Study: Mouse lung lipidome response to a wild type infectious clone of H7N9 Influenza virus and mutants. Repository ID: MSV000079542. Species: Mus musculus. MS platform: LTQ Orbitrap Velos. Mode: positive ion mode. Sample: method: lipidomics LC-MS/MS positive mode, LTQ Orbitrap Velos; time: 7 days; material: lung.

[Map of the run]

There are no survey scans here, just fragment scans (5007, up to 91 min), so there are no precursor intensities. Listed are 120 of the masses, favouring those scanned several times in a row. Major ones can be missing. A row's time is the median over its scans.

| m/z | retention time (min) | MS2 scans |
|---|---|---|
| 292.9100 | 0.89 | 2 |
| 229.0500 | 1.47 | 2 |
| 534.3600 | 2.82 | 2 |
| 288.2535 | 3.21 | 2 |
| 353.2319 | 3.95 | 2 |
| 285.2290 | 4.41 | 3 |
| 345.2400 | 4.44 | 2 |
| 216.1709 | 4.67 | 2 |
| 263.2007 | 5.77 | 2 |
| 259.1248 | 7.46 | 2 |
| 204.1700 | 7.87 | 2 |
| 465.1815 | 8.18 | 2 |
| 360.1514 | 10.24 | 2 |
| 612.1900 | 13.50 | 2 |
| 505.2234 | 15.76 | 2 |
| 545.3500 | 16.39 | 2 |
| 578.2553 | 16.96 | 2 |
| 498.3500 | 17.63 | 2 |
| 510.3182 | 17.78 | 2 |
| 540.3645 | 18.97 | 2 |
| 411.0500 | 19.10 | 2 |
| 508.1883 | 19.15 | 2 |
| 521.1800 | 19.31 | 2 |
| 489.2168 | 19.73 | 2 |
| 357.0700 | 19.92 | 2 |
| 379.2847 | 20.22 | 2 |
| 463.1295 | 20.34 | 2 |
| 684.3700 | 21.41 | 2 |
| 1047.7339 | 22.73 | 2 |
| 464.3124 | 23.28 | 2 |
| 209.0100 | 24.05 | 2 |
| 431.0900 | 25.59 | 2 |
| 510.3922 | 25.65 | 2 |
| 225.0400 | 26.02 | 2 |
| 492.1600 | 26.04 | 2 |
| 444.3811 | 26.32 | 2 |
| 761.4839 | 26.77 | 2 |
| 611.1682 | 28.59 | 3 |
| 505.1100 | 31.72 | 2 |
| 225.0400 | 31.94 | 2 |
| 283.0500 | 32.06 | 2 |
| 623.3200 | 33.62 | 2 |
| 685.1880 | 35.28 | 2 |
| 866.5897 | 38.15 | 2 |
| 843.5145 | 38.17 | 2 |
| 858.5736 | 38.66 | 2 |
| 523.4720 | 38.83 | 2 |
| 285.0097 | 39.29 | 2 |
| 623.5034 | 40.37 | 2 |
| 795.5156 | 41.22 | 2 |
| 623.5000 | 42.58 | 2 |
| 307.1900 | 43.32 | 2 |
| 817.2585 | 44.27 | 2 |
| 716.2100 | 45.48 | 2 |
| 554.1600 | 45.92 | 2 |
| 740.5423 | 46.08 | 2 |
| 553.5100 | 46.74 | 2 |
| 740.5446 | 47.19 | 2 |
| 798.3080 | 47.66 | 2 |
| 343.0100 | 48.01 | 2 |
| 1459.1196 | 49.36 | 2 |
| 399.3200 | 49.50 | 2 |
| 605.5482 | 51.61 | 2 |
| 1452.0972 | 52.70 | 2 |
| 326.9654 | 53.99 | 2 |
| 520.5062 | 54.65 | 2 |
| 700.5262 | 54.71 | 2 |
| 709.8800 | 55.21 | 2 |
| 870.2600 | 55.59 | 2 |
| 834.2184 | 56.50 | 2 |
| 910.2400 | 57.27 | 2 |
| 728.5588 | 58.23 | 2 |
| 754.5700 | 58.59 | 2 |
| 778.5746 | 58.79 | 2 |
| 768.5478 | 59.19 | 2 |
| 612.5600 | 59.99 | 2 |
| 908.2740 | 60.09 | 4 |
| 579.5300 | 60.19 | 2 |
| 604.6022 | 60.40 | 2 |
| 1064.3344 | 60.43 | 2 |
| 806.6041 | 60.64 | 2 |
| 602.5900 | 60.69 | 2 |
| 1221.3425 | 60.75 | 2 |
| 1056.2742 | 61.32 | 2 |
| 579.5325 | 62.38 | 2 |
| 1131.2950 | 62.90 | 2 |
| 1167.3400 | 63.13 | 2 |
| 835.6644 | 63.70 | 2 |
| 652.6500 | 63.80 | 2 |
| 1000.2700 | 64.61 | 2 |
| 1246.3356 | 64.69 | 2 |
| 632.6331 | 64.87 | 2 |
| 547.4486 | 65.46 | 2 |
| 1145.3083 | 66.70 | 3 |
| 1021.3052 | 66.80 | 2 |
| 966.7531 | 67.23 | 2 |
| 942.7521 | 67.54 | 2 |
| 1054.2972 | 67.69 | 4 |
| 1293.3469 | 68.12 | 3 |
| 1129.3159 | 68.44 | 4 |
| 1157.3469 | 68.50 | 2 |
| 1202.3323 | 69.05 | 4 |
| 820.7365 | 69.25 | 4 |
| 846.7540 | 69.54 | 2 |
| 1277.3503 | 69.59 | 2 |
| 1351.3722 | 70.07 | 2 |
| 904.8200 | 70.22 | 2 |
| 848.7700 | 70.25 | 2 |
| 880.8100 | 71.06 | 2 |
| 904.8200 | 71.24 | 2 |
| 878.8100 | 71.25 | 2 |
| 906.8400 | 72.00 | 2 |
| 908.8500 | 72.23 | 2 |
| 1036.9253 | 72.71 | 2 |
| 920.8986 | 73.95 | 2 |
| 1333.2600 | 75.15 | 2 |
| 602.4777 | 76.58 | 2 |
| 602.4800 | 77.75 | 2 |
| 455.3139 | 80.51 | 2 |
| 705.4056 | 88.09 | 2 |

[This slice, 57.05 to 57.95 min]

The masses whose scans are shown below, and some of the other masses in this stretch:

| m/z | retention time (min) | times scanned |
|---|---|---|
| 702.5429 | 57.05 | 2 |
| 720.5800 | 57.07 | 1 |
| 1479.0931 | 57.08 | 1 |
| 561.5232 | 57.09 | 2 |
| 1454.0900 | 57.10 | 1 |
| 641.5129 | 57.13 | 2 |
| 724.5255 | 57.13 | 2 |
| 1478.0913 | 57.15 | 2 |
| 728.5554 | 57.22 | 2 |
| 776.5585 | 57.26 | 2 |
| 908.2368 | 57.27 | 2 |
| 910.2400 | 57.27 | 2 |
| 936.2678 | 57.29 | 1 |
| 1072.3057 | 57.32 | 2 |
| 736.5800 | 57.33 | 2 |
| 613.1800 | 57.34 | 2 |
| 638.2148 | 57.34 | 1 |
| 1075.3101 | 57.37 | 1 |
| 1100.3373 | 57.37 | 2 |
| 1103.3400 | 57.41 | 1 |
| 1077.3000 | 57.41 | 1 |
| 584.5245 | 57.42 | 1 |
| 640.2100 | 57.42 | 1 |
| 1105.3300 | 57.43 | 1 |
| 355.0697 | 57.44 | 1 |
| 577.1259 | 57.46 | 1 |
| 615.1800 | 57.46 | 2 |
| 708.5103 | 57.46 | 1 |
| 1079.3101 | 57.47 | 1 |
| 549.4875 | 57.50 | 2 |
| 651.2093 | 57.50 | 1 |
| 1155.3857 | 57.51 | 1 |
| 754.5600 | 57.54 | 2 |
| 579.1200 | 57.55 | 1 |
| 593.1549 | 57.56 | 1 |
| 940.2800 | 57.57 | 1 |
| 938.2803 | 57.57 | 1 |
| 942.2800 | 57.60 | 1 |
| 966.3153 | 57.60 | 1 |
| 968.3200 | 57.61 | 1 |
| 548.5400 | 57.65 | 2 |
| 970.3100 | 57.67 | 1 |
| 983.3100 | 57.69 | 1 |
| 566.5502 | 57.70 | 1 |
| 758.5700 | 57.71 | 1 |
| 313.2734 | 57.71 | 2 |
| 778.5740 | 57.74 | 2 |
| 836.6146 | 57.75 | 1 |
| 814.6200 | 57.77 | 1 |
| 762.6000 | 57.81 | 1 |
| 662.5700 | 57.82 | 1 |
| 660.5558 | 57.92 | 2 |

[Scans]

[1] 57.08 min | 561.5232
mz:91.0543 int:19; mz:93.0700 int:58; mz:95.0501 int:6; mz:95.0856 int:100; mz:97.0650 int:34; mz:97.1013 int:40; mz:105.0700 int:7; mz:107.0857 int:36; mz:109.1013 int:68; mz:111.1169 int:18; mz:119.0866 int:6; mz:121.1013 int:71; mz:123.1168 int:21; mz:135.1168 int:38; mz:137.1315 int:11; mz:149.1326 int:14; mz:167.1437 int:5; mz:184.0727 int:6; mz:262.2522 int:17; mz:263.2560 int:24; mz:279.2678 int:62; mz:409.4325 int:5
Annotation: C37H69O3+; most likely C37H68O3 as [M+H]+. No structure assigned. (p = 0.80).
Peak formulas, by exact mass:
- 91.0543 C7H7+
- 93.0700 C7H9+
- 95.0501 C6H7O+
- 95.0856 C7H11+
- 97.0650 C6H9O+
- 97.1013 C7H13+
- 105.0700 C8H9+
- 107.0857 C8H11+
- 109.1013 C8H13+
- 111.1169 C8H15+
- 119.0866 C9H11+
- 121.1013 C9H13+
- 123.1168 C9H15+
- 135.1168 C10H15+
- 149.1326 C11H17+
- 167.1437 C11H19O+
- 279.2678 C19H35O+

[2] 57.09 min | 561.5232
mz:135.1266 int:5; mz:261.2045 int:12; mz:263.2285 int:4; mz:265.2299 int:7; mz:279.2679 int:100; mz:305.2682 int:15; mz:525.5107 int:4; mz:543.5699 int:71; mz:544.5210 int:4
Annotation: C37H69O3+; most likely C37H68O3 as [M+H]+. No structure assigned. This scan alone may not settle the call. (p = 0.76).
Peak formulas, by exact mass:
- 279.2679 C19H35O+

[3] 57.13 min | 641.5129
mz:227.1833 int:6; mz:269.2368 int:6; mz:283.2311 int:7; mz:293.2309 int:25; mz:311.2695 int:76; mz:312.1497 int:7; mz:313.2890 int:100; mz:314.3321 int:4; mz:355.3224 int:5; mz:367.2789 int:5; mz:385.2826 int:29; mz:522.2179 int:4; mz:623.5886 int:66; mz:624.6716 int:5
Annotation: Composition C41H69O5+; not identified further. This scan alone may not settle the call. Some main peaks are unassigned, so the spectrum may be mixed.

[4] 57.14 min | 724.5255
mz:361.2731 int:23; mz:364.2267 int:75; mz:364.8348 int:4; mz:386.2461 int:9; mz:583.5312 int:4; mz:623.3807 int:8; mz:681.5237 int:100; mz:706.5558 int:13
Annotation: Likely the lipid PE O-34:2 (C39H76NO7P, [M+Na]+). This ion alone may not settle the call. (p = 0.80).
Peak formulas, by exact mass:
- 681.5237 C38H75NaO6P+

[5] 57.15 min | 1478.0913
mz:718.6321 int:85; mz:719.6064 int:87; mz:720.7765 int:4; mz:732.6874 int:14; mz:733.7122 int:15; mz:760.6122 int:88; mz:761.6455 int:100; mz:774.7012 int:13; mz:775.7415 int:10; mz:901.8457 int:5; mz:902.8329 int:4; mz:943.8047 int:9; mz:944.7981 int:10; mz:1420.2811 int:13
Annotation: Best ion formula, uncertain: C82H156N2NaO14P2+. This ion alone may not settle the call. Some main peaks are unassigned, so the spectrum may be mixed.

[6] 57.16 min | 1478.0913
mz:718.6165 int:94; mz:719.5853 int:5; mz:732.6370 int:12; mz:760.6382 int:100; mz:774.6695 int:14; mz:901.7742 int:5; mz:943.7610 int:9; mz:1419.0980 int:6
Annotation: Best ion formula, uncertain: C82H156N2NaO14P2+. This ion alone may not settle the call. Some main peaks are unassigned, so the spectrum may be mixed.

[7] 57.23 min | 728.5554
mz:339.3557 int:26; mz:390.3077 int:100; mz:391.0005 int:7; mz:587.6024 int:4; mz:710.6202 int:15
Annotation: Best ion formula, uncertain: C41H79NO7P+. This scan alone may not settle the call.

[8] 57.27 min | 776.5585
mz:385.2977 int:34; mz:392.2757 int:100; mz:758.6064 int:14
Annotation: Likely the lipid PE O-38:4 (C43H80NO7P, [M+Na]+). This ion alone may not settle the call. (p = 0.80).
Peak formulas, by exact mass:
- 385.2977 C25H39NO2+•
- 392.2757 C21H39NNaO4+

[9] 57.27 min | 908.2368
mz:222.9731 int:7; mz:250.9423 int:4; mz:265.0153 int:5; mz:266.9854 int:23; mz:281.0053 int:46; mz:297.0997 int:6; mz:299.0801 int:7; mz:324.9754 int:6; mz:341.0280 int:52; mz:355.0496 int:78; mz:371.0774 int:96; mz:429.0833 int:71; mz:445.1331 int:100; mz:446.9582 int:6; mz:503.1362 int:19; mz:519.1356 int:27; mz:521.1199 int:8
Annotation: Likely siloxane background ion. This scan alone may not settle the call. (p = 0.93)

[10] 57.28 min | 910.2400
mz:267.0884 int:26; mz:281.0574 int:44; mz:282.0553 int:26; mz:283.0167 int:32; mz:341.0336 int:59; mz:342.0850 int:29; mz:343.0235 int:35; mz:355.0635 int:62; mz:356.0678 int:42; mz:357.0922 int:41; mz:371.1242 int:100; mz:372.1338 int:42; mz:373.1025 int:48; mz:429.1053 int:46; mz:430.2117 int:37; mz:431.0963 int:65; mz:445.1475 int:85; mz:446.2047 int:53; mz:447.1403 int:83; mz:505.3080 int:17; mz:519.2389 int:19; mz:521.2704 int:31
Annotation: Likely siloxane background ion. This scan alone may not settle the call. (p = 0.93)

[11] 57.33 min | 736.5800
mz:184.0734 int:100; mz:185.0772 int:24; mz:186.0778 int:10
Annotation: Tentatively the lipid PC O-32:0;O (C40H82NO8P, [M+H]+). (p = 0.83).
Peak formulas, by exact mass:
- 184.0734 C5H15NO4P+

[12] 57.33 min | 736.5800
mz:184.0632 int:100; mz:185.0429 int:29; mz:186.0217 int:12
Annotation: Best ion formula, uncertain: C40H83NO8P+. This scan alone may not settle the call.

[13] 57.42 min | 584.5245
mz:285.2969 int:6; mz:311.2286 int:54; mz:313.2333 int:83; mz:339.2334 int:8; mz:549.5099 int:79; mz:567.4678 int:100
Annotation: Best ion formula, uncertain: C35H70NO5+. Some main peaks are unassigned, so the spectrum may be mixed.

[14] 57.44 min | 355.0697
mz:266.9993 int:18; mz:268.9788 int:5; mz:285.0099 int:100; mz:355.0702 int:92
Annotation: Likely siloxane background ion. (p = 0.95)

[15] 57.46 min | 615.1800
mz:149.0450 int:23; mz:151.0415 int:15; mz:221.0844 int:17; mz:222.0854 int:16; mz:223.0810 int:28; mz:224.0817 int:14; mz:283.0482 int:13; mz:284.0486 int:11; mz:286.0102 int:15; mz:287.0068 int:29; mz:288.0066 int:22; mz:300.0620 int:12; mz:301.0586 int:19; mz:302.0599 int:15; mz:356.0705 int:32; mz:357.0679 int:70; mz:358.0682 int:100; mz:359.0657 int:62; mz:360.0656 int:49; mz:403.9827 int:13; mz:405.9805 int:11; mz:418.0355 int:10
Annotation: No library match. Candidate ion formulas, none certain: C27H32N2NaO13+, score 0.09.

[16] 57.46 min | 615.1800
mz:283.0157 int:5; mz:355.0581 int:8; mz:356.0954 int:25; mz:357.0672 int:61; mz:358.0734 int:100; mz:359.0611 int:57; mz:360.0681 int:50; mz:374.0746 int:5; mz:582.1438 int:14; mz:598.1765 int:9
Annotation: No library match. Candidate ion formulas, none certain: C33H31N2O8S+, score 0.08.

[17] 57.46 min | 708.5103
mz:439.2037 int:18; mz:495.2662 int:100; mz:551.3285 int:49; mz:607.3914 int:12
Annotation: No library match. Candidate ion formulas, none certain: C44H71NO4P+, score 0.08.

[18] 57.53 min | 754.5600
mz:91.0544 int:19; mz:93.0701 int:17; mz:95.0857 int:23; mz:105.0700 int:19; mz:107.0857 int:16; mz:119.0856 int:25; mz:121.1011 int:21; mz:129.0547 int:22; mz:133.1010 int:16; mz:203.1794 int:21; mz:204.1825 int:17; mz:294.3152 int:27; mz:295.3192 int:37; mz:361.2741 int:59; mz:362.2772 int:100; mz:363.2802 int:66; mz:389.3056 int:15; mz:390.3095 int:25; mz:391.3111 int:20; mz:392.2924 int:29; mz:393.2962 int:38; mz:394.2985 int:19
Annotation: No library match. Formula: undetermined. Low-mass fragments fit 133.1010 C10H13+, 121.1011 C9H13+, 119.0856 C9H11+, 107.0857 C8H11+, 105.0700 C8H9+, 95.0857 C7H11+, 93.0701 C7H9+, 91.0544 C7H7+.

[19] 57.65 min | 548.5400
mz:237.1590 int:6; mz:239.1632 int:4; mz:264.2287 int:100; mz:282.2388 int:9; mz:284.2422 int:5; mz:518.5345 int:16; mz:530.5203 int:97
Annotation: Composition C36H70NO2+; not identified further. This scan alone may not settle the call. Some main peaks are unassigned, so the spectrum may be mixed.

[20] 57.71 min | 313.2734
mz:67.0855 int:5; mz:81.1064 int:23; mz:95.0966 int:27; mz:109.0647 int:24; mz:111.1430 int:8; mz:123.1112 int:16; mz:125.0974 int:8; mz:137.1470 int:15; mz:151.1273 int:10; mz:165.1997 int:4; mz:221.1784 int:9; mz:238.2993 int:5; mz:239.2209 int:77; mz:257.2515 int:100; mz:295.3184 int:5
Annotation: Composition C19H37O3+; not identified further. This scan alone may not settle the call. Some main peaks are unassigned, so the spectrum may be mixed.

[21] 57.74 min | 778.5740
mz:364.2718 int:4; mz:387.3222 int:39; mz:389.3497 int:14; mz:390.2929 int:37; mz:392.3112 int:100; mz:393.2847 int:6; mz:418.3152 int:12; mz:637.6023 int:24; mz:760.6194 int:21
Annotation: Composition C45H81NO7P+; not identified further. This scan alone may not settle the call.

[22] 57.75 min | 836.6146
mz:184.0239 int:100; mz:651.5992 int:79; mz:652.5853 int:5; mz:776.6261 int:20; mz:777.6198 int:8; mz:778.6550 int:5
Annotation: Likely the lipid PC 38:2 (C46H88NO8P, [M+Na]+). This ion alone may not settle the call. (p = 0.80).
Peak formulas, by exact mass:
- 184.0239 C7H6NO5+

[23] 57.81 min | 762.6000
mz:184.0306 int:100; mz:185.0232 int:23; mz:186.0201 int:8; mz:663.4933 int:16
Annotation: Tentatively the lipid PC 34:0 (C42H84NO8P, [M+H]+). (p = 0.69).
Peak formulas, by exact mass:
- 663.4933 C36H72O8P+

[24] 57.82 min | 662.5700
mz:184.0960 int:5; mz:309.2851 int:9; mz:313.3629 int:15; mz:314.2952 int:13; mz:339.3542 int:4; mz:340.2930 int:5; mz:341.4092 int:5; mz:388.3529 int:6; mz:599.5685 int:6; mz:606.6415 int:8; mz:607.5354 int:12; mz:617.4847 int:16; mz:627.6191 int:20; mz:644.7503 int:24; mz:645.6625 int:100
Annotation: Best ion formula, uncertain: C41H76NO5+. This scan alone may not settle the call. Some main peaks are unassigned, so the spectrum may be mixed.

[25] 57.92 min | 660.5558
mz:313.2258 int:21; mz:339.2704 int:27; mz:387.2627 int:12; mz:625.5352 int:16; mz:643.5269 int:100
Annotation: Composition C41H74NO5+; not identified further. This scan alone may not settle the call.

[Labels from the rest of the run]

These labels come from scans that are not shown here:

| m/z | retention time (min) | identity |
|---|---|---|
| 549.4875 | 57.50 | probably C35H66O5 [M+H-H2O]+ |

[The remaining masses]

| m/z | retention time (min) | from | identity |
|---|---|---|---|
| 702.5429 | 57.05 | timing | probably [M+H]+ of the molecule that gives 724.5255 (likely PE O-34:2) |
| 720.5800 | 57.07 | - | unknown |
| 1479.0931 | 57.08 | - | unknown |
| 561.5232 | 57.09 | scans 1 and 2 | probably C37H68O3 [M+H]+ |
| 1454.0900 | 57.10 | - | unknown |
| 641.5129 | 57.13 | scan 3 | probably C41H69O5+ (the spectrum may be mixed) |
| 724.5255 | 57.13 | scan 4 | likely PE O-34:2, C39H76NO7P [M+Na]+ |
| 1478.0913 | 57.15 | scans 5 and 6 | tentatively C82H156N2NaO14P2+ (the spectrum may be mixed) |
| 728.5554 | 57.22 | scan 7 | tentatively C41H79NO7P+ |
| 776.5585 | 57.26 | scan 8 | likely PE O-38:4, C43H80NO7P [M+Na]+ |
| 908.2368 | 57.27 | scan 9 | probably a siloxane background ion |
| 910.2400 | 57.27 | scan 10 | probably a siloxane background ion |
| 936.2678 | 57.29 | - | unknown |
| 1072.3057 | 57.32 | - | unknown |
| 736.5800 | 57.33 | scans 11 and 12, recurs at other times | tentatively PC O-32:0;O, C40H82NO8P [M+H]+ (perhaps background, or a peak's tail) |
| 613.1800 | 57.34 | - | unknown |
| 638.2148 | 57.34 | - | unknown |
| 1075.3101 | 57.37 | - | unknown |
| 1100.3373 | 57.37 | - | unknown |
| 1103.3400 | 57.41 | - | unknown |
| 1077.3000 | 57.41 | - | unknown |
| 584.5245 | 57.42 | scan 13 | tentatively C35H70NO5+ (the spectrum may be mixed) |
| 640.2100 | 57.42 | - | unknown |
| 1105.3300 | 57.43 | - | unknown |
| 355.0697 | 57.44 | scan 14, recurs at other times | probably a siloxane background ion (perhaps background, or a peak's tail) |
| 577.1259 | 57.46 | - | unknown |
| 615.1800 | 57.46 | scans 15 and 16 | unknown |
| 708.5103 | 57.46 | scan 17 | unknown |
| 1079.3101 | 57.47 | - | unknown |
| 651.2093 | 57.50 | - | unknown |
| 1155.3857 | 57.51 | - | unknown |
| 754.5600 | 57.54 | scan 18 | unknown |
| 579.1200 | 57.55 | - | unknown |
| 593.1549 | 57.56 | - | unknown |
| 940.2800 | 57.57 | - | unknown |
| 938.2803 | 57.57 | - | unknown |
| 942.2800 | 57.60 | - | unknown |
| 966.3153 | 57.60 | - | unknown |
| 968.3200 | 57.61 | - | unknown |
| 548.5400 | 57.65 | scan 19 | probably C36H70NO2+ (the spectrum may be mixed) |
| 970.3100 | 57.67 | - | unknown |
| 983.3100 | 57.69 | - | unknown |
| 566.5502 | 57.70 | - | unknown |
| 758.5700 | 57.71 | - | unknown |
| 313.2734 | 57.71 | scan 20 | probably C19H37O3+ (the spectrum may be mixed) |
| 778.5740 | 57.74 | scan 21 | probably C45H81NO7P+ |
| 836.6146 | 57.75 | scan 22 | likely PC 38:2, C46H88NO8P [M+Na]+ |
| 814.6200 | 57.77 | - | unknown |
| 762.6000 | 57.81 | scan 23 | tentatively PC 34:0, C42H84NO8P [M+H]+ |
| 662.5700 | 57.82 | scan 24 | tentatively C41H76NO5+ (the spectrum may be mixed) |
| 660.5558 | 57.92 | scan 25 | probably C41H74NO5+ |

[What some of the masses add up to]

- At 57.13 min, 2 masses probably come from one molecule, likely PE O-34:2 (C39H76NO7P): 724.5255 [M+Na]+ and 702.5429 [M+H]+.